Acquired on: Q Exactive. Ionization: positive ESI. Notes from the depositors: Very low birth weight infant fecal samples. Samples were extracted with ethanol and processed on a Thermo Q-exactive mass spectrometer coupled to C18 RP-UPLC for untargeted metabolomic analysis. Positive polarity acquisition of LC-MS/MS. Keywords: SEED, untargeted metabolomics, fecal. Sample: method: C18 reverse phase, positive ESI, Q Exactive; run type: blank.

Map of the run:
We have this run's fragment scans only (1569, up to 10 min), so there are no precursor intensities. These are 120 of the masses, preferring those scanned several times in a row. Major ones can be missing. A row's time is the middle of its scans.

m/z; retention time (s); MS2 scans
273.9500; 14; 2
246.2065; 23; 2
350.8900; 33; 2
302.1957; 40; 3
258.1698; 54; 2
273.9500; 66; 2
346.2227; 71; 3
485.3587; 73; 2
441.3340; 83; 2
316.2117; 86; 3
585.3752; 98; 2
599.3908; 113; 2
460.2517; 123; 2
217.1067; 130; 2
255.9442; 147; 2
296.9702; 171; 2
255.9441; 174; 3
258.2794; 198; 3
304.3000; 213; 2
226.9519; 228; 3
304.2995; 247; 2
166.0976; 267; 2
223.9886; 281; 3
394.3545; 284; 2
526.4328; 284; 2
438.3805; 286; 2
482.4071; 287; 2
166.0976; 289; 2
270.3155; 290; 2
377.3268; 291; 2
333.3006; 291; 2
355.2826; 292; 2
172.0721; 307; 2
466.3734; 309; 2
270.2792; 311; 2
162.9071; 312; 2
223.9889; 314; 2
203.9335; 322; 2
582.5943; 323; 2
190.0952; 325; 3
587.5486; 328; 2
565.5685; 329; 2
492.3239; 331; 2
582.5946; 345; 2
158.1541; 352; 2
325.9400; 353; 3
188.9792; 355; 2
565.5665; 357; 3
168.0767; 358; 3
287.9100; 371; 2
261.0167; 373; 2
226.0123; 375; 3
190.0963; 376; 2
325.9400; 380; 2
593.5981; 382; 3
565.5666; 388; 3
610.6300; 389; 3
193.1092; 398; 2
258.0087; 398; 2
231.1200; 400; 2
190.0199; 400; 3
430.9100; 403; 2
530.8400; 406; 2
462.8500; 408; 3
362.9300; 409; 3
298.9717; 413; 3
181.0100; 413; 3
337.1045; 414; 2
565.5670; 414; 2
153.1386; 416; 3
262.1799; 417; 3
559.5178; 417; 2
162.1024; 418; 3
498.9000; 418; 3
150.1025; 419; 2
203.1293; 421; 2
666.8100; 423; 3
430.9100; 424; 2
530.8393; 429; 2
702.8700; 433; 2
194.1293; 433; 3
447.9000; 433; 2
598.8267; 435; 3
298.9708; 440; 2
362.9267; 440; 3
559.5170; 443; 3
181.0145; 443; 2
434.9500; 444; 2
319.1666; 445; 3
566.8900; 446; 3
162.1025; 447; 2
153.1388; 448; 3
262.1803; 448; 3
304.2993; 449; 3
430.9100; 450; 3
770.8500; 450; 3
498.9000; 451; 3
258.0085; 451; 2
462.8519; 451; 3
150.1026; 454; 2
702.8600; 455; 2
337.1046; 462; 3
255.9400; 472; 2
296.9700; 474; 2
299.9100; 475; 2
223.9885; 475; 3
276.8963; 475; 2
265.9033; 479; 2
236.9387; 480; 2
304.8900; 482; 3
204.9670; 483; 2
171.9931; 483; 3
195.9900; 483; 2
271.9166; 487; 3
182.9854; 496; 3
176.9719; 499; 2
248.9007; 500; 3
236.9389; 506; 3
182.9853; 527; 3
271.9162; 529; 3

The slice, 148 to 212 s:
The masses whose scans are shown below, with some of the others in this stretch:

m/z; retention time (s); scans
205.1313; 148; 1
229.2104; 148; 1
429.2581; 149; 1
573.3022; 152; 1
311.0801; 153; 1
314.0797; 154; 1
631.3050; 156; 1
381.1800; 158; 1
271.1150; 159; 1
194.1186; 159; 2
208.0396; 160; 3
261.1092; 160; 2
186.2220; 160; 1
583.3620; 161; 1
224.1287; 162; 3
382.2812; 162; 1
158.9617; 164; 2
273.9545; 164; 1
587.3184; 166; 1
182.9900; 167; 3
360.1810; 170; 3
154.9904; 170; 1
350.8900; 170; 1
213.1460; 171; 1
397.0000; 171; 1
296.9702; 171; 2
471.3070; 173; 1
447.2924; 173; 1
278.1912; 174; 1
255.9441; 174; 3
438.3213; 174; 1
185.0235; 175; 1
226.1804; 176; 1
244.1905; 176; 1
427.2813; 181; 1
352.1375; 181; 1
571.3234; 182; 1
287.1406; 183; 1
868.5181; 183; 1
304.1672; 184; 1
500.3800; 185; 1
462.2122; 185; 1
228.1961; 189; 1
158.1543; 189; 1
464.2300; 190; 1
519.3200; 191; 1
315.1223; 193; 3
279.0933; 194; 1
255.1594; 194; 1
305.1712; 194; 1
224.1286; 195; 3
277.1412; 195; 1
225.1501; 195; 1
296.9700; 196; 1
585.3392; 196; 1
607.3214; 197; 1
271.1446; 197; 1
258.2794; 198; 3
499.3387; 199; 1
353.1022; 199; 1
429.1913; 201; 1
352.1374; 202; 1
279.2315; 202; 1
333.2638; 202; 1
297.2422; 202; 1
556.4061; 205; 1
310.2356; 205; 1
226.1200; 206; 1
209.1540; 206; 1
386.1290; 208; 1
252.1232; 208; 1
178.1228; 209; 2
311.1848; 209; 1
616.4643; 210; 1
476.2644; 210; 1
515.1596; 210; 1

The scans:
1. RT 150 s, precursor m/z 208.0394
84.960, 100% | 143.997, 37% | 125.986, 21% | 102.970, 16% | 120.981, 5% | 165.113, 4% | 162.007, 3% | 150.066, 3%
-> Reads as calcium adduct ion (CaC7H10N3O2+).

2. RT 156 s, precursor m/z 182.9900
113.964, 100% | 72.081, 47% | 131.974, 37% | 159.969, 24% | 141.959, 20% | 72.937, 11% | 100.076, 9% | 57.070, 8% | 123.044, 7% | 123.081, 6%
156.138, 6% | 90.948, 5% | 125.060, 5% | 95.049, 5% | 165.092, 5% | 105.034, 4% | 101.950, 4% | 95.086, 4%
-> Reads as inorganic or metal-containing ion. This scan alone may not settle the call.

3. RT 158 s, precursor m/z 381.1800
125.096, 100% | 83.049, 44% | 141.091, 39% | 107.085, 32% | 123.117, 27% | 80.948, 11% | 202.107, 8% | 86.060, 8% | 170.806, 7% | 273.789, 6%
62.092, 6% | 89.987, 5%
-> Small ions: 141.091 C8H13O2+, 125.096 C8H13O+, 123.117 C9H15+, 107.085 C8H11+, 86.060 C4H8NO+, 83.049 C5H7O+. Candidate ion formulas, none certain: C22H25N2O4+, score 0.28.

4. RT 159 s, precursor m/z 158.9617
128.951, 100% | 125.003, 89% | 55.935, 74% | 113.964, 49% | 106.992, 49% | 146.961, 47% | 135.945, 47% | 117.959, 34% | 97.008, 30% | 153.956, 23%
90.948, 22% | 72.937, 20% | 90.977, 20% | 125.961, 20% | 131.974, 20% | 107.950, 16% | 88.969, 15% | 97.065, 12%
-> Reads as salt cluster ion.

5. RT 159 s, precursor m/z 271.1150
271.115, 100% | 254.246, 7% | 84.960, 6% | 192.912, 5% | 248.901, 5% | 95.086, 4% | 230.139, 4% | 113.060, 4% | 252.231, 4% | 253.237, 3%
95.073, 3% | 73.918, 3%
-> Composition C11H20NaO6+; not identified further. This ion alone may not settle the call.

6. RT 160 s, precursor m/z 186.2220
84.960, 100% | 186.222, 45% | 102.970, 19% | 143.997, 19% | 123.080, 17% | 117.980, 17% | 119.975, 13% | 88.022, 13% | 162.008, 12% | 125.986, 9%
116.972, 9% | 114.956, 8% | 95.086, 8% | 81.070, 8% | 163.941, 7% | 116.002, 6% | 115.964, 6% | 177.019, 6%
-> Tentative composition C12H28N+. This scan alone may not settle the call. Much of the strong signal is not assigned to this ion.

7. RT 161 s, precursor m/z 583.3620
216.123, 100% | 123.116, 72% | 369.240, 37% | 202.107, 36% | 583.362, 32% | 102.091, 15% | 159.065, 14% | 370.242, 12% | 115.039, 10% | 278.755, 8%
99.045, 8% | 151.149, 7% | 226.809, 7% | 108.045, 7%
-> Small ions: 151.149 C11H19+, 123.116 C9H15+, 115.039 C5H7O3+, 108.045 C6H6NO+, 102.091 C5H12NO+, 99.045 C5H7O2+.

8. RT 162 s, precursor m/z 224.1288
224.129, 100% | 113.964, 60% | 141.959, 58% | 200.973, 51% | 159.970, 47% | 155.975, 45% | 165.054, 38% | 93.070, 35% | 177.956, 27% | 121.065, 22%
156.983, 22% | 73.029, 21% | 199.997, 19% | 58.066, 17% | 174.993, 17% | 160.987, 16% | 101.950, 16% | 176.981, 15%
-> Composition C12H18NO3+; not identified further. This scan alone may not settle the call. Much of the strong signal is not assigned to this ion.

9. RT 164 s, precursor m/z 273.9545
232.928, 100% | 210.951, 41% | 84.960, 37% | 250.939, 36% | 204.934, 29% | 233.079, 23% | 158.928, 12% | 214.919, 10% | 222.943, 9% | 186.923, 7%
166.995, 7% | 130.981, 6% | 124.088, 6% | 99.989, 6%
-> Reads as inorganic or metal-containing ion.

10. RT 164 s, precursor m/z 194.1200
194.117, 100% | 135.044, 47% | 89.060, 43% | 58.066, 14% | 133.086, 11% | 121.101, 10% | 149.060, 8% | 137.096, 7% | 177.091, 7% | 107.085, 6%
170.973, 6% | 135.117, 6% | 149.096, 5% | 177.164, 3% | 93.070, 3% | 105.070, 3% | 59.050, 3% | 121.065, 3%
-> Ion C11H16NO2+, likely [M+H]+ of C11H15NO2; structure open.
Peak formulas, by exact mass:
58.066: C3H8N+
59.050: C3H7O+
93.070: C7H9+
105.070: C8H9+ loss of C3H7NO2
107.085: C8H11+ loss of C3H5NO2
121.065: C8H9O+ loss of C3H7NO
121.101: C9H13+ loss of C2H3NO2
135.044: C8H7O2+ loss of C3H9N
135.117: C10H15+ loss of CHNO2
137.096: C9H13O+ loss of C2H3NO
149.060: C9H9O2+ loss of C2H7N
149.096: C10H13O+ loss of CH3NO
177.091: C11H13O2+ loss of NH3
194.117: C11H16NO2+ (precursor)

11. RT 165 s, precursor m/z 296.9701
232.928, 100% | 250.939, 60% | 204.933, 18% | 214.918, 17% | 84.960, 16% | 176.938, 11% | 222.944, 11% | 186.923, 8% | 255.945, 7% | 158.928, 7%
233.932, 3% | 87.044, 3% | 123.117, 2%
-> Reads as inorganic or metal-containing ion.

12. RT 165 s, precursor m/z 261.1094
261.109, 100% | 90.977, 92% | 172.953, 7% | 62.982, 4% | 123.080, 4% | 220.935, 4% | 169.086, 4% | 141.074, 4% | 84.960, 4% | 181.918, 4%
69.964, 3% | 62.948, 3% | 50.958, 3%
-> Composition C13H18NaO4+; not identified further. This ion alone may not settle the call.

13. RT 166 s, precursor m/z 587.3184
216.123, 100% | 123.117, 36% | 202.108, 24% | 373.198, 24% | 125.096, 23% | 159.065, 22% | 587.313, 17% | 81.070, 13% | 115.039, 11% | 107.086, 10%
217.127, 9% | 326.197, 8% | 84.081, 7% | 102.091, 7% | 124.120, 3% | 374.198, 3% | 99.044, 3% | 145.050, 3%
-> Small ions: 123.117 C9H15+, 115.039 C5H7O3+, 107.086 C8H11+, 102.091 C5H12NO+, 84.081 C5H10N+, 81.070 C6H9+.

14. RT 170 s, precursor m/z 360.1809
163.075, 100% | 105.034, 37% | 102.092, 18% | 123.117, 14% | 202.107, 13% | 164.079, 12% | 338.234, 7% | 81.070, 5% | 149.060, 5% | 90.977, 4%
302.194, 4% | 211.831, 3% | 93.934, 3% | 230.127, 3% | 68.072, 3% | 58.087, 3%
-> [M+NH4]+ of C20H22O5; best candidate, uncertain: Di(propylene glycol) dibenzoate, CC(COCC(C)OC(=O)c1ccccc1)OC(=O)c1ccccc1. Likely class: Benzene and substituted derivatives.
Peak formulas, by exact mass:
81.070: C6H9+
105.034: C7H5O+
123.117: C9H15+
149.060: C9H9O2+
163.075: C10H11O2+
202.107: C9H16NO4+
Candidates for C20H22O5 [M+NH4]+, with the chance of each:
Di(propylene glycol) dibenzoate, CC(COCC(C)OC(=O)c1ccccc1)OC(=O)c1ccccc1 0.60
2-(2-benzoyloxypropoxy)propyl benzoate, CC(COC(=O)c1ccccc1)OCC(C)OC(=O)c1ccccc1 0.14
2-(1-benzoyloxypropan-2-yloxy)propyl benzoate, CC(COC(=O)c1ccccc1)OC(C)COC(=O)c1ccccc1 0.06
3-(3-benzoyloxypropoxy)propyl benzoate, O=C(OCCCOCCCOC(=O)c1ccccc1)c1ccccc1 0.04
other 0.16

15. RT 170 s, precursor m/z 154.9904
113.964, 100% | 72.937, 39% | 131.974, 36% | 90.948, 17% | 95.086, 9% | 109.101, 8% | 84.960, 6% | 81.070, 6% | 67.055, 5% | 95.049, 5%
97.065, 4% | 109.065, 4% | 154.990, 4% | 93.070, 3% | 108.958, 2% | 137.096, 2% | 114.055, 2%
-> Reads as inorganic or metal-containing ion.

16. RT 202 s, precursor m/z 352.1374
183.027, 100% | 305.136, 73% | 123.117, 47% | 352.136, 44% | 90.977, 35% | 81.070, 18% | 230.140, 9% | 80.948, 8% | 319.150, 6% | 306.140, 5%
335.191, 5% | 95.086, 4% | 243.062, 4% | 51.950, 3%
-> Small ions: 123.117 C9H15+, 81.070 C6H9+. Candidate ion formulas, none certain: C21H22NO2S+, score 0.15; C15H23NNaO7+, score 0.14.

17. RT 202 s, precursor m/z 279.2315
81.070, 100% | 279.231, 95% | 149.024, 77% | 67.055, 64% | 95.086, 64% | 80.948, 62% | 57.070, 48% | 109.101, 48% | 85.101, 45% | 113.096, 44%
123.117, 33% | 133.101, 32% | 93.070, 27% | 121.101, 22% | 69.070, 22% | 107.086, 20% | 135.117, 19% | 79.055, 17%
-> Tentatively the lipid FA 18:2;O (C18H32O3, [M+H-H2O]+).
Peak formulas, by exact mass:
57.070: C4H9+
67.055: C5H7+
69.070: C5H9+
79.055: C6H7+
81.070: C6H9+
85.101: C6H13+
93.070: C7H9+
95.086: C7H11+
107.086: C8H11+
109.101: C8H13+
113.096: C7H13O+
121.101: C9H13+
123.117: C9H15+
133.101: C10H13+
135.117: C10H15+
279.231: C18H31O2+ (precursor)

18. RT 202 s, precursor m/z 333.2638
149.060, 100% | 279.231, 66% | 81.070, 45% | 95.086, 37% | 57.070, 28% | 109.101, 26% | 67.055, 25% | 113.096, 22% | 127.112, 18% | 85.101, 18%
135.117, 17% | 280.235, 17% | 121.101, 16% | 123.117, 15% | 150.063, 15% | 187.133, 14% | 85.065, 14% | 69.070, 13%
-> Composition C18H37O5+; not identified further. Likely class: Fatty Acyls.
Peak formulas, by exact mass:
57.070: C4H9+
67.055: C5H7+
69.070: C5H9+
81.070: C6H9+
85.065: C5H9O+
85.101: C6H13+
95.086: C7H11+
109.101: C8H13+
113.096: C7H13O+
121.101: C9H13+
123.117: C9H15+
127.112: C8H15O+
135.117: C10H15+
187.133: C10H19O3+
279.231: C18H31O2+ loss of 3 H2O

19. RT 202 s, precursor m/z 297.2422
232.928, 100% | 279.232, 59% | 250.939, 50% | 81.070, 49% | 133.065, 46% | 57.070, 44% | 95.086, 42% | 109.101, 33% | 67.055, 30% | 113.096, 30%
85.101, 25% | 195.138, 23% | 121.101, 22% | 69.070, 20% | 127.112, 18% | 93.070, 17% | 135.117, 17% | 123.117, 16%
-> Comes out with scan 17, and together they fit one molecule, C18H32O3, as [M+H-H2O]+ there and [M+H]+ here. The ion is then C18H33O3+.
Peak formulas, by exact mass:
57.070: C4H9+
67.055: C5H7+
69.070: C5H9+
81.070: C6H9+
85.101: C6H13+
93.070: C7H9+
95.086: C7H11+
109.101: C8H13+
113.096: C7H13O+
121.101: C9H13+
123.117: C9H15+
127.112: C8H15O+
133.065: C9H9O+
135.117: C10H15+
195.138: C12H19O2+
279.232: C18H31O2+ loss of H2O

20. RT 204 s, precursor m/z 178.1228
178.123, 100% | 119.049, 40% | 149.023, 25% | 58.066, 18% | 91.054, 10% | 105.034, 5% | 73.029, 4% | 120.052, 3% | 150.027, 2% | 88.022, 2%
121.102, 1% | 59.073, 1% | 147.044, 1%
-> Ion C11H16NO+, likely [M]+ of C11H16NO; structure open.
Peak formulas, by exact mass:
58.066: C3H8N+
91.054: C7H7+ loss of C4H9NO
105.034: C7H5O+ loss of C4H11N
119.049: C8H7O+ loss of C3H9N
178.123: C11H16NO+ (precursor)
Candidates for C11H16NO [M]+, with the chance of each:
trimethyl(phenacyl)azanium, C[N+](C)(C)CC(=O)c1ccccc1 0.50
other 0.50

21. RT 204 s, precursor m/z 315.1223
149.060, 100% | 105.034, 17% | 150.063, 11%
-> [M+H]+ of C18H18O5, probably Diethylene glycol dibenzoate, O=C(OCCOCCOC(=O)c1ccccc1)c1ccccc1.
Peak formulas, by exact mass:
105.034: C7H5O+ benzoyl
149.060: C9H9O2+ (piece *CCOC(=O)c1ccccc1)
Candidates for C18H18O5 [M+H]+, with the chance of each:
Diethylene glycol dibenzoate, O=C(OCCOCCOC(=O)c1ccccc1)c1ccccc1 0.84
other 0.16

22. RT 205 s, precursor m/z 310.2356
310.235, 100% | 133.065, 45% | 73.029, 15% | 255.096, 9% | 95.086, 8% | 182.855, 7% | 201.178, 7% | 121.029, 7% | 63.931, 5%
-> Composition C16H33NNaO3+; not identified further. This ion alone may not settle the call.

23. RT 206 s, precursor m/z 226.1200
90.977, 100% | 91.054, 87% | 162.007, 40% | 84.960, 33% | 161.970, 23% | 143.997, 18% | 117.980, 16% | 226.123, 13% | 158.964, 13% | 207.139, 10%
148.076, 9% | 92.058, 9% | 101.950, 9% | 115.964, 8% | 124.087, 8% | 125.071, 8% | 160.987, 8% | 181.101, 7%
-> Tentative composition C15H16NO+. Much of the strong signal is not assigned to this ion.

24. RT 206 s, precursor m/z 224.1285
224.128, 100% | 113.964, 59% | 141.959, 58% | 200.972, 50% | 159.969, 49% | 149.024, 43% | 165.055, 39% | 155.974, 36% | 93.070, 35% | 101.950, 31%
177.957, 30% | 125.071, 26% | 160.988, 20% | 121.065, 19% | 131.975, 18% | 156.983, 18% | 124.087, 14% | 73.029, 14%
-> Tentative composition C12H18NO3+. This scan alone may not settle the call. Much of the strong signal is not assigned to this ion.

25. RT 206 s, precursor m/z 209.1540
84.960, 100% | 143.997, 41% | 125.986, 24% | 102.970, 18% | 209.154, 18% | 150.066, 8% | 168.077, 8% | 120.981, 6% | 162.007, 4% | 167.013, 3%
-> Composition C13H21O2+; not identified further. This scan alone may not settle the call. Much of the strong signal is not assigned to this ion.

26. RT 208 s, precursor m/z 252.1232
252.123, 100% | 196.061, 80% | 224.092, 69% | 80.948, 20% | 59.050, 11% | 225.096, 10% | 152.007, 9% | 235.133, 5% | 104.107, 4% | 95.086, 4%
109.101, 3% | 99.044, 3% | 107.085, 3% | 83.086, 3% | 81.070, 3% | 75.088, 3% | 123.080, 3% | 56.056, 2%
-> [M+H]+ of C13H17NO4; best candidate, uncertain: CCOC(=O)c1cc(C(=O)OCC)c(C)nc1C.
Peak formulas, by exact mass:
59.050: C3H7O+
95.086: C7H11+
99.044: C5H7O2+
104.107: C5H14NO+
109.101: C8H13+
196.061: C9H10NO4+ loss of C4H8
224.092: C11H14NO4+ loss of C2H4
252.123: C13H18NO4+ (precursor)
Candidates for C13H17NO4 [M+H]+, with the chance of each:
CCOC(=O)c1cc(C(=O)OCC)c(C)nc1C 0.70
diethyl 2-ethylpyridine-3,5-dicarboxylate, CCOC(=O)c1cnc(CC)c(C(=O)OCC)c1 0.08
other 0.22

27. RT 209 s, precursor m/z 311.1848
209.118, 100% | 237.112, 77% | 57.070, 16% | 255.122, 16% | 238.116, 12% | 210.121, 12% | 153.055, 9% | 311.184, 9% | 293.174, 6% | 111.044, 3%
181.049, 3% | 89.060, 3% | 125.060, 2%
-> Ion C17H27O5+, likely [M+H]+ of C17H26O5; structure open.
Peak formulas, by exact mass:
57.070: C4H9+
153.055: C8H9O3+
209.118: C12H17O3+
237.112: C13H17O4+ loss of C4H10O
255.122: C13H19O5+ loss of C4H8
293.174: C17H25O4+ loss of H2O
311.184: C17H27O5+ (precursor)

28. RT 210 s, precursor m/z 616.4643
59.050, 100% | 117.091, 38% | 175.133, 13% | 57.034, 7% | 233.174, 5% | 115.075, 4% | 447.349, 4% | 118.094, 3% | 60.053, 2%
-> [M+NH4]+ of C30H62O11, probably PPG (10), CC(O)COC(C)COC(C)COC(C)COC(C)COC(C)COC(C)COC(C)COC(C)COC(C)CO. Likely class: Organooxygen compounds.
Peak formulas, by exact mass:
57.034: C3H5O+
59.050: C3H7O+
117.091: C6H13O2+
175.133: C9H19O3+
233.174: C12H25O4+
Candidates for C30H62O11 [M+NH4]+, with the chance of each:
PPG (10), CC(O)COC(C)COC(C)COC(C)COC(C)COC(C)COC(C)COC(C)COC(C)COC(C)CO 0.81
CC(O)COC(C)COC(C)COC(C)COC(C)COCC(C)OCC(C)OCC(C)OCC(C)OCC(C)O 0.06
other 0.13

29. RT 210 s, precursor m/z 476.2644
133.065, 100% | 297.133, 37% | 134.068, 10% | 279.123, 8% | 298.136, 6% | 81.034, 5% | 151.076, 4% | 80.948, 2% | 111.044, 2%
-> Tentative composition C26H38NO7+.
Peak formulas, by exact mass:
81.034: C5H5O+
133.065: C9H9O+
151.076: C9H11O2+
279.123: C15H19O5+
297.133: C15H21O6+

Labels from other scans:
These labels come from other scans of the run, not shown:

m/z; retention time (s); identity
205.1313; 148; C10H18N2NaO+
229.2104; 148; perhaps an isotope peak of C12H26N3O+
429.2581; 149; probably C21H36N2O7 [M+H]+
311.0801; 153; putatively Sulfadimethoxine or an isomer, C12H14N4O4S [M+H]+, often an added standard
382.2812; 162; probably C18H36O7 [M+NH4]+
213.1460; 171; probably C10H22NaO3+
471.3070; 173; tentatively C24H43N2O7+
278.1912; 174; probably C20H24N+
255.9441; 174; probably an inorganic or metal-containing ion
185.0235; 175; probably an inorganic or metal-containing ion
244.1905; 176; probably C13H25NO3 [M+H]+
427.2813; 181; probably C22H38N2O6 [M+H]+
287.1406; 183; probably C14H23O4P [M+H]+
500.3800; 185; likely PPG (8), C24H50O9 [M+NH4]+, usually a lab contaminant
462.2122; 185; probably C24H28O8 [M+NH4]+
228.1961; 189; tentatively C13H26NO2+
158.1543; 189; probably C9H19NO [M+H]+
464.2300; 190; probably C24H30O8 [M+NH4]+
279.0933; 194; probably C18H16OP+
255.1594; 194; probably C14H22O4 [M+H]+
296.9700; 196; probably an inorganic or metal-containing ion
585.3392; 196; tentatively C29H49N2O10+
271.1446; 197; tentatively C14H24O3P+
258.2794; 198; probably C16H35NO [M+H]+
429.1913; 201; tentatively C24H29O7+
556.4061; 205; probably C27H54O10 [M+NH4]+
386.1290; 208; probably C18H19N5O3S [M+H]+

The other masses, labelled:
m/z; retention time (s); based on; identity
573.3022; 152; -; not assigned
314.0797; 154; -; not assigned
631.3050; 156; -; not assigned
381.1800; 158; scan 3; not assigned
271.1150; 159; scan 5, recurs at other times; probably C11H20NaO6+ (perhaps background, or a peak's tail)
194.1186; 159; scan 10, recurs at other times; probably C11H15NO2 [M+H]+ (perhaps background, or a peak's tail)
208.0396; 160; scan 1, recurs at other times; probably a calcium adduct ion (perhaps background, or a peak's tail)
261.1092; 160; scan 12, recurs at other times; probably C13H18NaO4+ (perhaps background, or a peak's tail)
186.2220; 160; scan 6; tentatively C12H28N+ (the spectrum may be mixed)
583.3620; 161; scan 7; not assigned
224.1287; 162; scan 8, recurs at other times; probably C12H18NO3+ (the spectrum may be mixed) (perhaps background, or a peak's tail)
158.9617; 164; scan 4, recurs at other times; probably a salt cluster ion (perhaps background, or a peak's tail)
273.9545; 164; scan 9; probably an inorganic or metal-containing ion
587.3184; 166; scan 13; not assigned
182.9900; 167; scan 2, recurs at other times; probably an inorganic or metal-containing ion (perhaps background, or a peak's tail)
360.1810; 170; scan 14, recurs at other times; tentatively Di(propylene glycol) dibenzoate, C20H22O5 [M+NH4]+, usually a lab contaminant (perhaps background, or a peak's tail)
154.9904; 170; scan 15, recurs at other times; probably an inorganic or metal-containing ion (perhaps background, or a peak's tail)
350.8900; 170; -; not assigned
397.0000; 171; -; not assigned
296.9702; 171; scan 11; probably an inorganic or metal-containing ion
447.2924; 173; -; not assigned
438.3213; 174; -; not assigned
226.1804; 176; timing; probably [M+H-H2O]+ of the molecule that gives 244.1905 (C13H25NO3)
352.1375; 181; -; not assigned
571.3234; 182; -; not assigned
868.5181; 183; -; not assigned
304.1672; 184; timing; probably [M+NH4]+ of the molecule that gives 287.1406 (C14H23O4P)
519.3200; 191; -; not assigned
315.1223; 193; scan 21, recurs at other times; likely Diethylene glycol dibenzoate, C18H18O5 [M+H]+, usually a lab contaminant (perhaps background, or a peak's tail)
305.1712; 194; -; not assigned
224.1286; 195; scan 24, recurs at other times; tentatively C12H18NO3+ (the spectrum may be mixed) (perhaps background, or a peak's tail)
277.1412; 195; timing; probably [M+Na]+ of the molecule that gives 255.1594 (C14H22O4)
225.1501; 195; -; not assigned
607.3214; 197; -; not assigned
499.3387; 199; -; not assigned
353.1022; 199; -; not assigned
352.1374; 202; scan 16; not assigned
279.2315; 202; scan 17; tentatively FA 18:2;O, C18H32O3 [M+H-H2O]+
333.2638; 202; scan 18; C18H37O5+
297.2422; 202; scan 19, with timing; probably [M+H]+ of the molecule that gives 279.2315 (tentatively FA 18:2;O)
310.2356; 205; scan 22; probably C16H33NNaO3+
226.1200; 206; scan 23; tentatively C15H16NO+ (the spectrum may be mixed)
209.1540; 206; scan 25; probably C13H21O2+ (the spectrum may be mixed)
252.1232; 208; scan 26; tentatively CCOC(=O)c1cc(C(=O)OCC)c(C)nc1C, C13H17NO4 [M+H]+
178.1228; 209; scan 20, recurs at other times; probably C11H16NO [M]+ (perhaps background, or a peak's tail)
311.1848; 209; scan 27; probably C17H26O5 [M+H]+
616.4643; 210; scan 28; likely PPG (10), C30H62O11 [M+NH4]+, usually a lab contaminant
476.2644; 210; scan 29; tentatively C26H38NO7+
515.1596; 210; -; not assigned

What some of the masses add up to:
- At 176 s, 2 masses probably come from one molecule, C13H25NO3: 244.1905 [M+H]+ and 226.1804 [M+H-H2O]+.
- At 183 s, 2 masses probably come from one molecule, C14H23O4P: 287.1406 [M+H]+ and 304.1672 [M+NH4]+.
- At 194 s, 2 masses probably come from one molecule, C14H22O4: 255.1594 [M+H]+ and 277.1412 [M+Na]+.
- At 202 s, 2 masses probably come from one molecule, tentatively FA 18:2;O (C18H32O3): 279.2315 [M+H-H2O]+ and 297.2422 [M+H]+.